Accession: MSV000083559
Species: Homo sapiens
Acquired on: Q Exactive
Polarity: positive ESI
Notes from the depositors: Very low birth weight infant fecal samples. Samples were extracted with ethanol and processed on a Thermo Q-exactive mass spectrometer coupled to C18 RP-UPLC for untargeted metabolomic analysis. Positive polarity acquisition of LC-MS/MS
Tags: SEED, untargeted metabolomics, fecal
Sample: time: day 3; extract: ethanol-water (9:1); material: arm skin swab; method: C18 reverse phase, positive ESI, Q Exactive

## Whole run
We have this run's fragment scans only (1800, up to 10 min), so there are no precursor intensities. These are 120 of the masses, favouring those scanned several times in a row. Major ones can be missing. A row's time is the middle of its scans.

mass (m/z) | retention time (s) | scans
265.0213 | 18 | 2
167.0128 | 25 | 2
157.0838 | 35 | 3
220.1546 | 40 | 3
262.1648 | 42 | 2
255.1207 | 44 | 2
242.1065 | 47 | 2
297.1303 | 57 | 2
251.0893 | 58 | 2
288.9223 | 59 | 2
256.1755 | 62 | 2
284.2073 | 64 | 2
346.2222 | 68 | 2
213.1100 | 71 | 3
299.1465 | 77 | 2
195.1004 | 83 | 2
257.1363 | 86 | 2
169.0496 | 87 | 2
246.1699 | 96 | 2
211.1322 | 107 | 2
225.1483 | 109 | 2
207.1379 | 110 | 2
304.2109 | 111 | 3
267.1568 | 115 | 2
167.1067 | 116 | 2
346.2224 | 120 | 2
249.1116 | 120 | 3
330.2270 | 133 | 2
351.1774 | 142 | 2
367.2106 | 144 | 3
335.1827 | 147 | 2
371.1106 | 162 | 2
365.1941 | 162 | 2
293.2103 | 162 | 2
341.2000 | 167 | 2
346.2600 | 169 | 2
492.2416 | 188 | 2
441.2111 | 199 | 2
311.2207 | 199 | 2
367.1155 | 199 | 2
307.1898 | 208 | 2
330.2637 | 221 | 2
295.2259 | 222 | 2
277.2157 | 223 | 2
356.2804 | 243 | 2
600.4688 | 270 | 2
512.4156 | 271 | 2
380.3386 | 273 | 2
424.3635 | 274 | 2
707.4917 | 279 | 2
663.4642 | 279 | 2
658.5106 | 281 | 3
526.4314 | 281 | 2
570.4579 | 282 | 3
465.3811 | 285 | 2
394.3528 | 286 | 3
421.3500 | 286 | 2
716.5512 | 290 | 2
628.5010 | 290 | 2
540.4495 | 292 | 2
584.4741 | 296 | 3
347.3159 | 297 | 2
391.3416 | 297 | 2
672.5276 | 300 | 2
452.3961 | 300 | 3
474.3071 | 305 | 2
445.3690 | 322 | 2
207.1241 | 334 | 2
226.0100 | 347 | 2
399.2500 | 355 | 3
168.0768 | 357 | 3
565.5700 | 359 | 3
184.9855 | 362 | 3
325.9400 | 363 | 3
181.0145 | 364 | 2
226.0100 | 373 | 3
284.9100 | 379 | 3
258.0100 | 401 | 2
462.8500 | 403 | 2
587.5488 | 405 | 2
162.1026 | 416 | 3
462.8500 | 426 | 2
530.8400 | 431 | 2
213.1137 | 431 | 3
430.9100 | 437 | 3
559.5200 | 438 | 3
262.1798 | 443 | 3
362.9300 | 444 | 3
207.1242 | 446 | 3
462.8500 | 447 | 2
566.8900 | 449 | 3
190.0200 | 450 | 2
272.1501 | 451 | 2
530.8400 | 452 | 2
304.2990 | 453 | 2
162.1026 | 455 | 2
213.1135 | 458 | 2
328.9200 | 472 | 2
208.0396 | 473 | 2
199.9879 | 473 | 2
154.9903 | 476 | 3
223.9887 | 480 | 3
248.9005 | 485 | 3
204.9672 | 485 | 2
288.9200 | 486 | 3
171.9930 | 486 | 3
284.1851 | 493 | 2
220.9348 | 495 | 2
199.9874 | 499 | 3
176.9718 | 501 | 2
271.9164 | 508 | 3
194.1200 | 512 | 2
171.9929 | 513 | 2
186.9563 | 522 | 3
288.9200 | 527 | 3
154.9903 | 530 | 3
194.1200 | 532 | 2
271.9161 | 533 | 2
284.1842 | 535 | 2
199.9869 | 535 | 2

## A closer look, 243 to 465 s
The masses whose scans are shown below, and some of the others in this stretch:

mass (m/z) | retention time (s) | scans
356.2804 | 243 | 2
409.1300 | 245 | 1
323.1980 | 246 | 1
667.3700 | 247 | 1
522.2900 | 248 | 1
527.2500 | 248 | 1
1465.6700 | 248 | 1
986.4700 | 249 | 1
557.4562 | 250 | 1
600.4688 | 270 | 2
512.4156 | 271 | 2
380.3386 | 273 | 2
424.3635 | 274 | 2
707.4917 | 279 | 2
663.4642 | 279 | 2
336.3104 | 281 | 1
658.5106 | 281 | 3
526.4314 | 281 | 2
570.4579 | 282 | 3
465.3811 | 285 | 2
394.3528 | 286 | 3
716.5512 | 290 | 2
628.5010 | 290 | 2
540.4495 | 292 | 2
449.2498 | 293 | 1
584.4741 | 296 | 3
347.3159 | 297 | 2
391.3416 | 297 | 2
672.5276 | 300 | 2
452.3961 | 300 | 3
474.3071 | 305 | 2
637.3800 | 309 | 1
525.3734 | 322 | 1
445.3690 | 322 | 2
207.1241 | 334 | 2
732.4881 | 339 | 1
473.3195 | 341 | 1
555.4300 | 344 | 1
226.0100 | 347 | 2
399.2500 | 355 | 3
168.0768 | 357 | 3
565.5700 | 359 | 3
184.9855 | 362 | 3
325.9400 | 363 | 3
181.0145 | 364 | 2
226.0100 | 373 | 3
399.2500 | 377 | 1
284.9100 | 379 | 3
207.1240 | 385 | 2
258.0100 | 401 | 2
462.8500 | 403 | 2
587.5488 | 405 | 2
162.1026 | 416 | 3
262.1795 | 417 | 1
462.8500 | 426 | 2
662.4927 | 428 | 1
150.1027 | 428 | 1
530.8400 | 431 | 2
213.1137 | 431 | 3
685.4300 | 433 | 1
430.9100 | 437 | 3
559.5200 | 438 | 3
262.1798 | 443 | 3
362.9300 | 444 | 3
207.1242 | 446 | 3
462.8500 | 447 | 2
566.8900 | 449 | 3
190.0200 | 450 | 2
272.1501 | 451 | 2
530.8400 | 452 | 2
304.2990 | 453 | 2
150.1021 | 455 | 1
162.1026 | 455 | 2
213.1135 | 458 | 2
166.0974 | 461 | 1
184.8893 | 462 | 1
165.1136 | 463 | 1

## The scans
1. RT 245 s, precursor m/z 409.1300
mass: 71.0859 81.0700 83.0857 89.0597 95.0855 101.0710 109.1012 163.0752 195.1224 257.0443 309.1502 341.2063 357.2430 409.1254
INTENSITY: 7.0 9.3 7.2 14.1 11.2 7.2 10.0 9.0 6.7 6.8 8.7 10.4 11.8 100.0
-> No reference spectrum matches. No confident formula. Small ions: 109.1012 C8H13+, 101.0710 C4H9N2O+, 95.0855 C7H11+, 89.0597 C4H9O2+, 83.0857 C6H11+, 81.0700 C6H9+, 71.0859 C5H11+.

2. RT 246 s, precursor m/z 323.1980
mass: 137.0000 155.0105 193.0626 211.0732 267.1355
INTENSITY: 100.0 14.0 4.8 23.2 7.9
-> Likely butyl 3-dibutoxyphosphorylpropanoate, CCCCOC(=O)CCP(=O)(OCCCC)OCCCC (C15H31O5P, [M+H]+). Confidence 0.73. Class: Organic phosphonic acids and derivatives.
Possible structures for C15H31O5P [M+H]+ (probability): butyl 3-dibutoxyphosphorylpropanoate, CCCCOC(=O)CCP(=O)(OCCCC)OCCCC, p=73% | not listed, p=27%
Fragment ions: 267.1355 = C11H24O5P+ (loss of C4H8) | 211.0732 = C7H16O5P+ | 193.0626 = C7H14O4P+ | 155.0105 = C3H8O5P+ | 137.0000 = C3H6O4P+

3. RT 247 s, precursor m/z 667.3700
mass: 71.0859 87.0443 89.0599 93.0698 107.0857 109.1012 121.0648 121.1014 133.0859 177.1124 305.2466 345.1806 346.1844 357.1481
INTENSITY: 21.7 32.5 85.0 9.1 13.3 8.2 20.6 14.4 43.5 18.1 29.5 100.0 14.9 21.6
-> Appears at about the same time as scan 2, and the two masses fit one molecule, C15H31O5P, as [M+H]+ there and [2M+Na]+ here. [2M+Na]+ of C15H31O5P; best candidate, uncertain: butyl 3-dibutoxyphosphorylpropanoate, CCCCOC(=O)CCP(=O)(OCCCC)OCCCC. Confidence 0.67. Class: Organic phosphonic acids and derivatives. This ion alone may not settle the call.
Fragment ions: 177.1124 = C8H17O4+ | 133.0859 = C6H13O3+ | 121.1014 = C9H13+ | 121.0648 = C8H9O+ | 109.1012 = C8H13+ | 107.0857 = C8H11+ | 93.0698 = C7H9+ | 89.0599 = C4H9O2+ | 87.0443 = C4H7O2+ | 71.0859 = C5H11+

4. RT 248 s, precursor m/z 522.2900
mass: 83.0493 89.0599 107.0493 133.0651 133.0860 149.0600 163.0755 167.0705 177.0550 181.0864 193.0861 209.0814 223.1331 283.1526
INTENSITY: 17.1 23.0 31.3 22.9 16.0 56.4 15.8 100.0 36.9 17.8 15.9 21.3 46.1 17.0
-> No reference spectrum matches. Ranked ion formulas (unconfirmed): C24H44NO11+ 0.47; C28H44NO6S+ 0.13. Small ions: 89.0599 C4H9O2+.

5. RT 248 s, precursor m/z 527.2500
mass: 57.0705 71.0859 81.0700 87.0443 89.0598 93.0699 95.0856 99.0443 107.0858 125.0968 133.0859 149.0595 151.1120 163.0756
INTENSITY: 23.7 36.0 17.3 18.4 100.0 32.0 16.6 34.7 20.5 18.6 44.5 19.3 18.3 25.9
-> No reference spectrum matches. Ranked ion formulas (unconfirmed): C26H39O11+ 0.20. Small ions: 125.0968 C8H13O+, 107.0858 C8H11+, 95.0856 C7H11+, 93.0699 C7H9+, 89.0598 C4H9O2+, 87.0443 C4H7O2+, 81.0700 C6H9+, 71.0859 C5H11+, 57.0705 C4H9+.

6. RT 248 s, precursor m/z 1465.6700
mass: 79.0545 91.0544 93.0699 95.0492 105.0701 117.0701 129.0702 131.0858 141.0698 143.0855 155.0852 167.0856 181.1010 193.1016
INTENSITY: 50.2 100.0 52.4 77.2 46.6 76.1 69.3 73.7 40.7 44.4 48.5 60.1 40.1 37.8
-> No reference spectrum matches. No confident formula. Small ions: 155.0852 C12H11+, 143.0855 C11H11+, 141.0698 C11H9+, 131.0858 C10H11+, 129.0702 C10H9+, 117.0701 C9H9+, 105.0701 C8H9+, 93.0699 C7H9+, 91.0544 C7H7+, 79.0545 C6H7+.

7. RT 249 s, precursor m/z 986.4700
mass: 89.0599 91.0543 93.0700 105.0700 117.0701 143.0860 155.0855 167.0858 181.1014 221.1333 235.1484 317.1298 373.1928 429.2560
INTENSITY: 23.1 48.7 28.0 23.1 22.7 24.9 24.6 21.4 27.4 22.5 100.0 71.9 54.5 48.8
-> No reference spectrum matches. No confident formula. Small ions: 155.0855 C12H11+, 143.0860 C11H11+, 117.0701 C9H9+, 105.0700 C8H9+, 93.0700 C7H9+, 91.0543 C7H7+, 89.0599 C4H9O2+.

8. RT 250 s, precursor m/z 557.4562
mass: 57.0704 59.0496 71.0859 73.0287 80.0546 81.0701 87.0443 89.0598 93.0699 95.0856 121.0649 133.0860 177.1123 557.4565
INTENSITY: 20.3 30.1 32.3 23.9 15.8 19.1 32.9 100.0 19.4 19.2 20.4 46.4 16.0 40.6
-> Composition C36H61O4+; not identified further. A better scan would help confirm this. Confidence 0.98.
Fragment ions: 557.4565 = C36H61O4+ (precursor) | 121.0649 = C8H9O+ | 95.0856 = C7H11+ | 93.0699 = C7H9+ | 87.0443 = C4H7O2+ | 81.0701 = C6H9+ | 73.0287 = C3H5O2+ | 71.0859 = C5H11+ | 59.0496 = C3H7O+ | 57.0704 = C4H9+

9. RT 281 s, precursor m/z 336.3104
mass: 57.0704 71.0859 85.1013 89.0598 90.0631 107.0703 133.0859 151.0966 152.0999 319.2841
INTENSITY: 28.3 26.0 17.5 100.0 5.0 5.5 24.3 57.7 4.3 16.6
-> [M+NH4]+ of C18H38O4; probably Triethylene Glycol Monododecyl Ether, CCCCCCCCCCCCOCCOCCOCCO or a near isomer. Confidence 0.79. Class: Organooxygen compounds.
Fragment ions: 319.2841 = C18H39O4+ (loss of NH3) | 151.0966 = C6H15O4+ | 107.0703 = C4H11O3+ | 85.1013 = C6H13+ | 71.0859 = C5H11+ | 57.0704 = C4H9+

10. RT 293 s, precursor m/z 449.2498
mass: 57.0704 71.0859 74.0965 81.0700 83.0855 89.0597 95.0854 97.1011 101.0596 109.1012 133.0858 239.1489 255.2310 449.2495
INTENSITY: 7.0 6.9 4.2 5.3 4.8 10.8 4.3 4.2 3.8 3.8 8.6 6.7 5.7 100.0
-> Tentative composition C23H38NaO7+. This ion alone may not settle the call. Confidence 0.62.
Fragment ions: 449.2495 = C23H38NaO7+ (precursor) | 255.2310 = C16H31O2+ | 239.1489 = C10H23O6+ | 133.0858 = C6H13O3+ | 109.1012 = C8H13+ | 101.0596 = C5H9O2+ | 97.1011 = C7H13+ | 95.0854 = C7H11+ | 89.0597 = C4H9O2+ | 83.0855 = C6H11+ | 81.0700 = C6H9+ | 71.0859 = C5H11+ | 57.0704 = C4H9+

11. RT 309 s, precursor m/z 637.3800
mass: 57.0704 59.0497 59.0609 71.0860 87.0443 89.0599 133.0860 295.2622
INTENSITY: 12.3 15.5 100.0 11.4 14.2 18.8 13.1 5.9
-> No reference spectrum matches. No confident formula. Small ions: 89.0599 C4H9O2+, 87.0443 C4H7O2+, 71.0860 C5H11+, 59.0609 C2H7N2+, 59.0497 C3H7O+, 57.0704 C4H9+.

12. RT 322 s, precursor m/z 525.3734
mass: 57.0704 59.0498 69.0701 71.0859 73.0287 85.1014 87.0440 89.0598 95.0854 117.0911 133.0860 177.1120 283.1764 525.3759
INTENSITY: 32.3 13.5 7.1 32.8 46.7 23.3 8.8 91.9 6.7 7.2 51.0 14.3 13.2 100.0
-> Tentative composition C28H54NaO7+. This ion alone may not settle the call. Confidence 0.57.
Fragment ions: 525.3759 = C28H54NaO7+ (precursor) | 283.1764 = C12H27O7+ | 117.0911 = C6H13O2+ | 95.0854 = C7H11+ | 87.0440 = C4H7O2+ | 85.1014 = C6H13+ | 73.0287 = C3H5O2+ | 71.0859 = C5H11+ | 69.0701 = C5H9+ | 59.0498 = C3H7O+ | 57.0704 = C4H9+

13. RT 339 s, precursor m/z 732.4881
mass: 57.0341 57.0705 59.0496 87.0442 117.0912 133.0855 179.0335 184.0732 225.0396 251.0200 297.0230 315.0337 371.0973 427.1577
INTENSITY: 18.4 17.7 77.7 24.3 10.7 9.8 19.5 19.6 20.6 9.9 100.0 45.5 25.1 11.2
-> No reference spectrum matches. No confident formula. Small ions: 87.0442 C4H7O2+, 59.0496 C3H7O+, 57.0705 C4H9+, 57.0341 C3H5O+.

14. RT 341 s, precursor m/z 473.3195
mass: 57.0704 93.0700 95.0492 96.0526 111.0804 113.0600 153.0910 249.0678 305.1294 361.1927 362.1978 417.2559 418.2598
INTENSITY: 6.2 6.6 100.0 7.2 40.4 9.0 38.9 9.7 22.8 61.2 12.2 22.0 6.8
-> Composition C29H46O3P+; not identified further. A better scan would help confirm this.

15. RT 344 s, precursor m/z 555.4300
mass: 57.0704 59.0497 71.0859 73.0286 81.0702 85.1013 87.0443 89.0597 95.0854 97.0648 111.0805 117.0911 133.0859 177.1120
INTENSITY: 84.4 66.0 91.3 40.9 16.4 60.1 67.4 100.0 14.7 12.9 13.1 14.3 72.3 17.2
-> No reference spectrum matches. No confident formula. Small ions: 95.0854 C7H11+, 89.0597 C4H9O2+, 87.0443 C4H7O2+, 85.1013 C6H13+, 81.0702 C6H9+, 73.0286 C3H5O2+, 71.0859 C5H11+, 59.0497 C3H7O+, 57.0704 C4H9+.

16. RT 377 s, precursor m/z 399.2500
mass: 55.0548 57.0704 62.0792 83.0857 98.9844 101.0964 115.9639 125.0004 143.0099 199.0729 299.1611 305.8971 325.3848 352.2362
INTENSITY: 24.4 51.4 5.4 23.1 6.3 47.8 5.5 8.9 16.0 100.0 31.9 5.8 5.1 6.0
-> C18H39O7P, seen as [M+H]+; assigned to Tri(butoxyethyl)phosphate, CCCCOCCOP(=O)(OCCOCCCC)OCCOCCCC. Confidence 0.96. Class: Organic phosphoric acids and derivatives.
Possible structures for C18H39O7P [M+H]+ (probability): Tri(butoxyethyl)phosphate, CCCCOCCOP(=O)(OCCOCCCC)OCCOCCCC, p=96% | not listed, p=4%
Fragment ions: 299.1611 = C12H28O6P+ | 199.0729 = C6H16O5P+ | 143.0099 = C2H8O5P+ | 125.0004 = C2H6O4P+ | 101.0964 = C6H13O+ | 98.9844 = H4O4P+ | 83.0857 = C6H11+ | 57.0704 = C4H9+ | 55.0548 = C4H7+

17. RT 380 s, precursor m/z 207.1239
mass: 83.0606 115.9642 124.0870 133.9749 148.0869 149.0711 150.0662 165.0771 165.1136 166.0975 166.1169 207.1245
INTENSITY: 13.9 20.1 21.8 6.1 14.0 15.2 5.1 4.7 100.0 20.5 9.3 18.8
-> Composition C10H15N4O+; not identified further. Confidence 0.95.
Fragment ions: 207.1245 = C10H15N4O+ (precursor) | 166.0975 = C8H12N3O+ (loss of C2H3N) | 165.1136 = C8H13N4+ (loss of C2H2O) | 165.0771 = C7H9N4O+ (loss of C3H6) | 150.0662 = C7H8N3O+ (loss of C3H7N) | 149.0711 = C8H9N2O+ (loss of C2H6N2) | 148.0869 = C8H10N3+ (loss of C2H5NO) | 124.0870 = C6H10N3+ (loss of C4H5NO) | 83.0606 = C4H7N2+

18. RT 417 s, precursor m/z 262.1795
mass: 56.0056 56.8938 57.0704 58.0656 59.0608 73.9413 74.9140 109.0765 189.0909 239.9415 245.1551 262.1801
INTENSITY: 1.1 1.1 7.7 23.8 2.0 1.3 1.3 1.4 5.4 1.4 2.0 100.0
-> Composition C16H24NO2+; not identified further. Confidence 1.00.
Fragment ions: 262.1801 = C16H24NO2+ (precursor) | 245.1551 = C16H21O2+ (loss of NH3) | 189.0909 = C12H13O2+ (loss of C4H11N) | 58.0656 = C3H8N+ | 57.0704 = C4H9+

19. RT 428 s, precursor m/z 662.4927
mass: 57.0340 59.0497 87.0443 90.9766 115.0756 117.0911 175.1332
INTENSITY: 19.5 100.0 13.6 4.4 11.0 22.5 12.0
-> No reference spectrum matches. No confident formula. Small ions: 87.0443 C4H7O2+, 59.0497 C3H7O+, 57.0340 C3H5O+.

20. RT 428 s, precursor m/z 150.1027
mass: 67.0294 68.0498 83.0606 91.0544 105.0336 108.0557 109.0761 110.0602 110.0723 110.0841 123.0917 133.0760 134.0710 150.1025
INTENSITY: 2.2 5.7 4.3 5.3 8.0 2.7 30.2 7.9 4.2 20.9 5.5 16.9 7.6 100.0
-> Composition C8H12N3+; not identified further. Confidence 1.00.
Fragment ions: 150.1025 = C8H12N3+ (precursor) | 134.0710 = C7H8N3+ (loss of CH4) | 133.0760 = C8H9N2+ (loss of NH3) | 123.0917 = C7H11N2+ (loss of HCN) | 110.0723 = C5H8N3+ (loss of C3H4) | 109.0761 = C6H9N2+ (loss of C2H3N) | 108.0557 = C5H6N3+ (loss of C3H6) | 91.0544 = C7H7+ (loss of CH5N3) | 83.0606 = C4H7N2+ (loss of C4H5N) | 68.0498 = C4H6N+ (loss of C4H6N2) | 67.0294 = C3H3N2+ (loss of C5H9N)

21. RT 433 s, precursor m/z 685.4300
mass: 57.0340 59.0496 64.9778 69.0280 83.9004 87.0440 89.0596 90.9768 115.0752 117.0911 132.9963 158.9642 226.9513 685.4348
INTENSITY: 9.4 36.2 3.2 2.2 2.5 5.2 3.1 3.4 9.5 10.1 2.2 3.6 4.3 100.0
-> [M+Na]+ of C42H63O4P; best candidate, uncertain: Tris(2,4-di-tert-butylphenyl)phosphate, CC(C)(C)c1ccc(OP(=O)(Oc2ccc(C(C)(C)C)cc2C(C)(C)C)Oc2ccc(C(C)(C)C)cc2C(C)(C)C)c(C(C)(C)C)c1. This ion alone may not settle the call. Confidence 0.68.
Fragment ions: 685.4348 = C42H63NaO4P+ (precursor) | 59.0496 = C3H7O+ | 57.0340 = C3H5O+

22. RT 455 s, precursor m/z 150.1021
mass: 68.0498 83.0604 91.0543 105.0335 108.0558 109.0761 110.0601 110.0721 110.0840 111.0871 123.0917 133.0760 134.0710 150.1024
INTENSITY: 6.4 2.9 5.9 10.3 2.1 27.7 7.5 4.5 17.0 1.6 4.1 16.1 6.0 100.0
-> Composition C8H12N3+; not identified further. Confidence 1.00.
Fragment ions: 150.1024 = C8H12N3+ (precursor) | 134.0710 = C7H8N3+ (loss of CH4) | 133.0760 = C8H9N2+ (loss of NH3) | 123.0917 = C7H11N2+ (loss of HCN) | 110.0721 = C5H8N3+ (loss of C3H4) | 109.0761 = C6H9N2+ (loss of C2H3N) | 108.0558 = C5H6N3+ (loss of C3H6) | 91.0543 = C7H7+ (loss of CH5N3) | 83.0604 = C4H7N2+ (loss of C4H5N) | 68.0498 = C4H6N+ (loss of C4H6N2)

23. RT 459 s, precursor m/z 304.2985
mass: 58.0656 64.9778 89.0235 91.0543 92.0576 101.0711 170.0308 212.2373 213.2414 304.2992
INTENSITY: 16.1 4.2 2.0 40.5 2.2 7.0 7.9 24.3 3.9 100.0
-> [M]+ of C21H38N: Benzododecinium, CCCCCCCCCCCC[N+](C)(C)Cc1ccccc1, or an isomer much like it. Confidence 0.95. Class: Benzene and substituted derivatives.
Fragment ions: 304.2992 = C21H38N+ (precursor) | 212.2373 = C14H30N+ (loss of C7H8) | 91.0543 = C7H7+ | 58.0656 = C3H8N+

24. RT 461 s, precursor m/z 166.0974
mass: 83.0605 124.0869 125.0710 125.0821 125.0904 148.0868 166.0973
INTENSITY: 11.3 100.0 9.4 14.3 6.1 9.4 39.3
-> Likely formula C8H11N3O ([M+H]+, ion C8H12N3O+). Confidence 0.90.
Possible structures for C8H11N3O [M+H]+ (probability): N-(2,5-dimethylpyrimidin-4-yl)acetamide, CC(=O)Nc1nc(C)ncc1C (in silico), p=9% | CC(=O)Nc1cnc(C)nc1C (in silico), p=4% | CC(=O)Nc1nc(C)cnc1C (in silico), p=4% | not listed, p=83%
Fragment ions: 166.0973 = C8H12N3O+ (precursor) | 148.0868 = C8H10N3+ (loss of H2O) | 125.0710 = C6H9N2O+ (loss of C2H3N) | 124.0869 = C6H10N3+ (loss of C2H2O) | 83.0605 = C4H7N2+ (loss of C4H5NO)

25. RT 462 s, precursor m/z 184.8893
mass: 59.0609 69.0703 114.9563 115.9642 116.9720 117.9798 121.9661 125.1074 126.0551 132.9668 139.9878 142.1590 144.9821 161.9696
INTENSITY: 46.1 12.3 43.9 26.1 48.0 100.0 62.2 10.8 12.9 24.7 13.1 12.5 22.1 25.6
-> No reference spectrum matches. No confident formula.

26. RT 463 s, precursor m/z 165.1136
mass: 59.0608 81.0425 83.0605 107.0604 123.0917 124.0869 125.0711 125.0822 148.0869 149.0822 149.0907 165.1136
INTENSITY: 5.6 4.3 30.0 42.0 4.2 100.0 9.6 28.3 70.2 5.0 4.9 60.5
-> Composition C8H13N4+; not identified further. Confidence 1.00.
Fragment ions: 165.1136 = C8H13N4+ (precursor) | 149.0822 = C7H9N4+ (loss of CH4) | 148.0869 = C8H10N3+ (loss of NH3) | 125.0822 = C5H9N4+ (loss of C3H4) | 124.0869 = C6H10N3+ (loss of C2H3N) | 123.0917 = C7H11N2+ (loss of CH2N2) | 107.0604 = C6H7N2+ (loss of C2H6N2) | 83.0605 = C4H7N2+ (loss of C4H6N2) | 59.0608 = C2H7N2+

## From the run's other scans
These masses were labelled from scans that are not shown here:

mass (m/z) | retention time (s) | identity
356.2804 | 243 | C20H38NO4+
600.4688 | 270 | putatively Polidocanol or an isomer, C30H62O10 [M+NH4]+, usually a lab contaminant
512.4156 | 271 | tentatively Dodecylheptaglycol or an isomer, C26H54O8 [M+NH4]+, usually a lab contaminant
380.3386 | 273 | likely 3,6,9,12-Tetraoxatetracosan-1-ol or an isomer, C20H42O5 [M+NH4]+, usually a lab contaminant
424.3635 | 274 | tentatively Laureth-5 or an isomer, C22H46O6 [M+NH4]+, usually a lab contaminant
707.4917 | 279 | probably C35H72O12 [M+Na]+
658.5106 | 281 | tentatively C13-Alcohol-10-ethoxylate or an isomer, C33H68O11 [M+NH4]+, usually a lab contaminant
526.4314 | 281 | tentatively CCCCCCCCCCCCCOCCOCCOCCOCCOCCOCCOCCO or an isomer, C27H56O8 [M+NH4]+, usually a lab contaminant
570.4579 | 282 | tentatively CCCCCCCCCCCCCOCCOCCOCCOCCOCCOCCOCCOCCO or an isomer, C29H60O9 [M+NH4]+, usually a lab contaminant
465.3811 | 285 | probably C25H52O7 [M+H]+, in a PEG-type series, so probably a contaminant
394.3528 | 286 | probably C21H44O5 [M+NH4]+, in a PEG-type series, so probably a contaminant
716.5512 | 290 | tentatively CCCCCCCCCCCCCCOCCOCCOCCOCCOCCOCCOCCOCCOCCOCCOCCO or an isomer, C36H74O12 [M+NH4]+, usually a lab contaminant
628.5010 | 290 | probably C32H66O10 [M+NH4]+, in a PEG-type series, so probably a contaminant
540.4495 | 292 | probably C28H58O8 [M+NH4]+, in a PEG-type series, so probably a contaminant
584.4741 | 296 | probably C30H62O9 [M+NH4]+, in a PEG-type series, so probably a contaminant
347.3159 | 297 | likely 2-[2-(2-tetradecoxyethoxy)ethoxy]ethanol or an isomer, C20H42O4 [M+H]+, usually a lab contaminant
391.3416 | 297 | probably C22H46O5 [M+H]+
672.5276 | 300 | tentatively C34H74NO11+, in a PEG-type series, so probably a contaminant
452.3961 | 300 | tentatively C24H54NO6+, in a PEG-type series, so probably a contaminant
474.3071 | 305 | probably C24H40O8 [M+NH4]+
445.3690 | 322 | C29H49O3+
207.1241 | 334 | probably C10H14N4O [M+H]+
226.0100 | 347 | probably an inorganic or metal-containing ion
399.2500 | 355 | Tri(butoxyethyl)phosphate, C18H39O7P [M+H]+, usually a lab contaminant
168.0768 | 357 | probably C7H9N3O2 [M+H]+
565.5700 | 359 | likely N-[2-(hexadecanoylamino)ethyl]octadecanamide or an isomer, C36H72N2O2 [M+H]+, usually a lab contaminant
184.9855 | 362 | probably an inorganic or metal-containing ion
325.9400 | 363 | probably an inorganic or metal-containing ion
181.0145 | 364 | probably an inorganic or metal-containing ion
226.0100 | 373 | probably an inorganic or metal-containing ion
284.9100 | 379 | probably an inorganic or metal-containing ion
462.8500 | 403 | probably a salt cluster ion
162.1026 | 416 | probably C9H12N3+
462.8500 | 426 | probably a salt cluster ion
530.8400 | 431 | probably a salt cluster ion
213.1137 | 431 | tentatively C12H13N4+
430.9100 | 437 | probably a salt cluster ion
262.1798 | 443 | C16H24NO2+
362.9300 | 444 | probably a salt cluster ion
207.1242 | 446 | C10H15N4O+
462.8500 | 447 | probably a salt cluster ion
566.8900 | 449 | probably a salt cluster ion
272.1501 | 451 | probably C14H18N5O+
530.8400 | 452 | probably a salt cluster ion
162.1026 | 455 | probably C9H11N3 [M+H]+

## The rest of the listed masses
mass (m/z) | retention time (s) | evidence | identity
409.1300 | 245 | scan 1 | unlabelled
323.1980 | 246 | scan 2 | likely butyl 3-dibutoxyphosphorylpropanoate, C15H31O5P [M+H]+, usually a lab contaminant
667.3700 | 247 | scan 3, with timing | probably [2M+Na]+ of the molecule that gives 323.1980 (likely butyl 3-dibutoxyphosphorylpropanoate), usually a lab contaminant
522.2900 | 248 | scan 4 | unlabelled
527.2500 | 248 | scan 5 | unlabelled
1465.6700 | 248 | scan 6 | unlabelled
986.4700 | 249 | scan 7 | unlabelled
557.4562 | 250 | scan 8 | probably C36H61O4+
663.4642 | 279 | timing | probably [M+Na]+ of the molecule that gives 658.5106 (tentatively C13-Alcohol-10-ethoxylate or an isomer), usually a lab contaminant
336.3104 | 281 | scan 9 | likely Triethylene Glycol Monododecyl Ether or an isomer, C18H38O4 [M+NH4]+, usually a lab contaminant
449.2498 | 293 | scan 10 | tentatively C23H38NaO7+
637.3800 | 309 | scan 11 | unlabelled
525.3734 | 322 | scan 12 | tentatively C28H54NaO7+
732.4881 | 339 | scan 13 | unlabelled
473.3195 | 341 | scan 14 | probably C29H46O3P+
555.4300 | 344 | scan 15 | unlabelled
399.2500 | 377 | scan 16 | Tri(butoxyethyl)phosphate, C18H39O7P [M+H]+, usually a lab contaminant
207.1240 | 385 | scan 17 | C10H15N4O+
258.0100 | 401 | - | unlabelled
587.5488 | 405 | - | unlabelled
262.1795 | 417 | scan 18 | C16H24NO2+
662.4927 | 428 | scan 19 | unlabelled
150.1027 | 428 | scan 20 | C8H12N3+
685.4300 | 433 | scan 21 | tentatively Tris(2,4-di-tert-butylphenyl)phosphate, C42H63O4P [M+Na]+, usually a lab contaminant
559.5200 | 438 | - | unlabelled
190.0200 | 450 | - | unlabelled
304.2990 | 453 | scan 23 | Benzododecinium or an isomer, C21H38N [M]+, usually a lab contaminant
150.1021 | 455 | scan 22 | C8H12N3+
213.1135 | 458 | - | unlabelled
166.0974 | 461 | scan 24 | probably C8H11N3O [M+H]+
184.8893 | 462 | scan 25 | unlabelled
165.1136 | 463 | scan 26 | C8H13N4+

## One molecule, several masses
- At 246 s, 2 masses probably come from one molecule, likely butyl 3-dibutoxyphosphorylpropanoate (C15H31O5P), usually a lab contaminant: 323.1980 [M+H]+ and 667.3700 [2M+Na]+.
- At 281 s, 2 masses probably come from one molecule, tentatively C13-Alcohol-10-ethoxylate or an isomer (C33H68O11), usually a lab contaminant: 658.5106 [M+NH4]+ and 663.4642 [M+Na]+.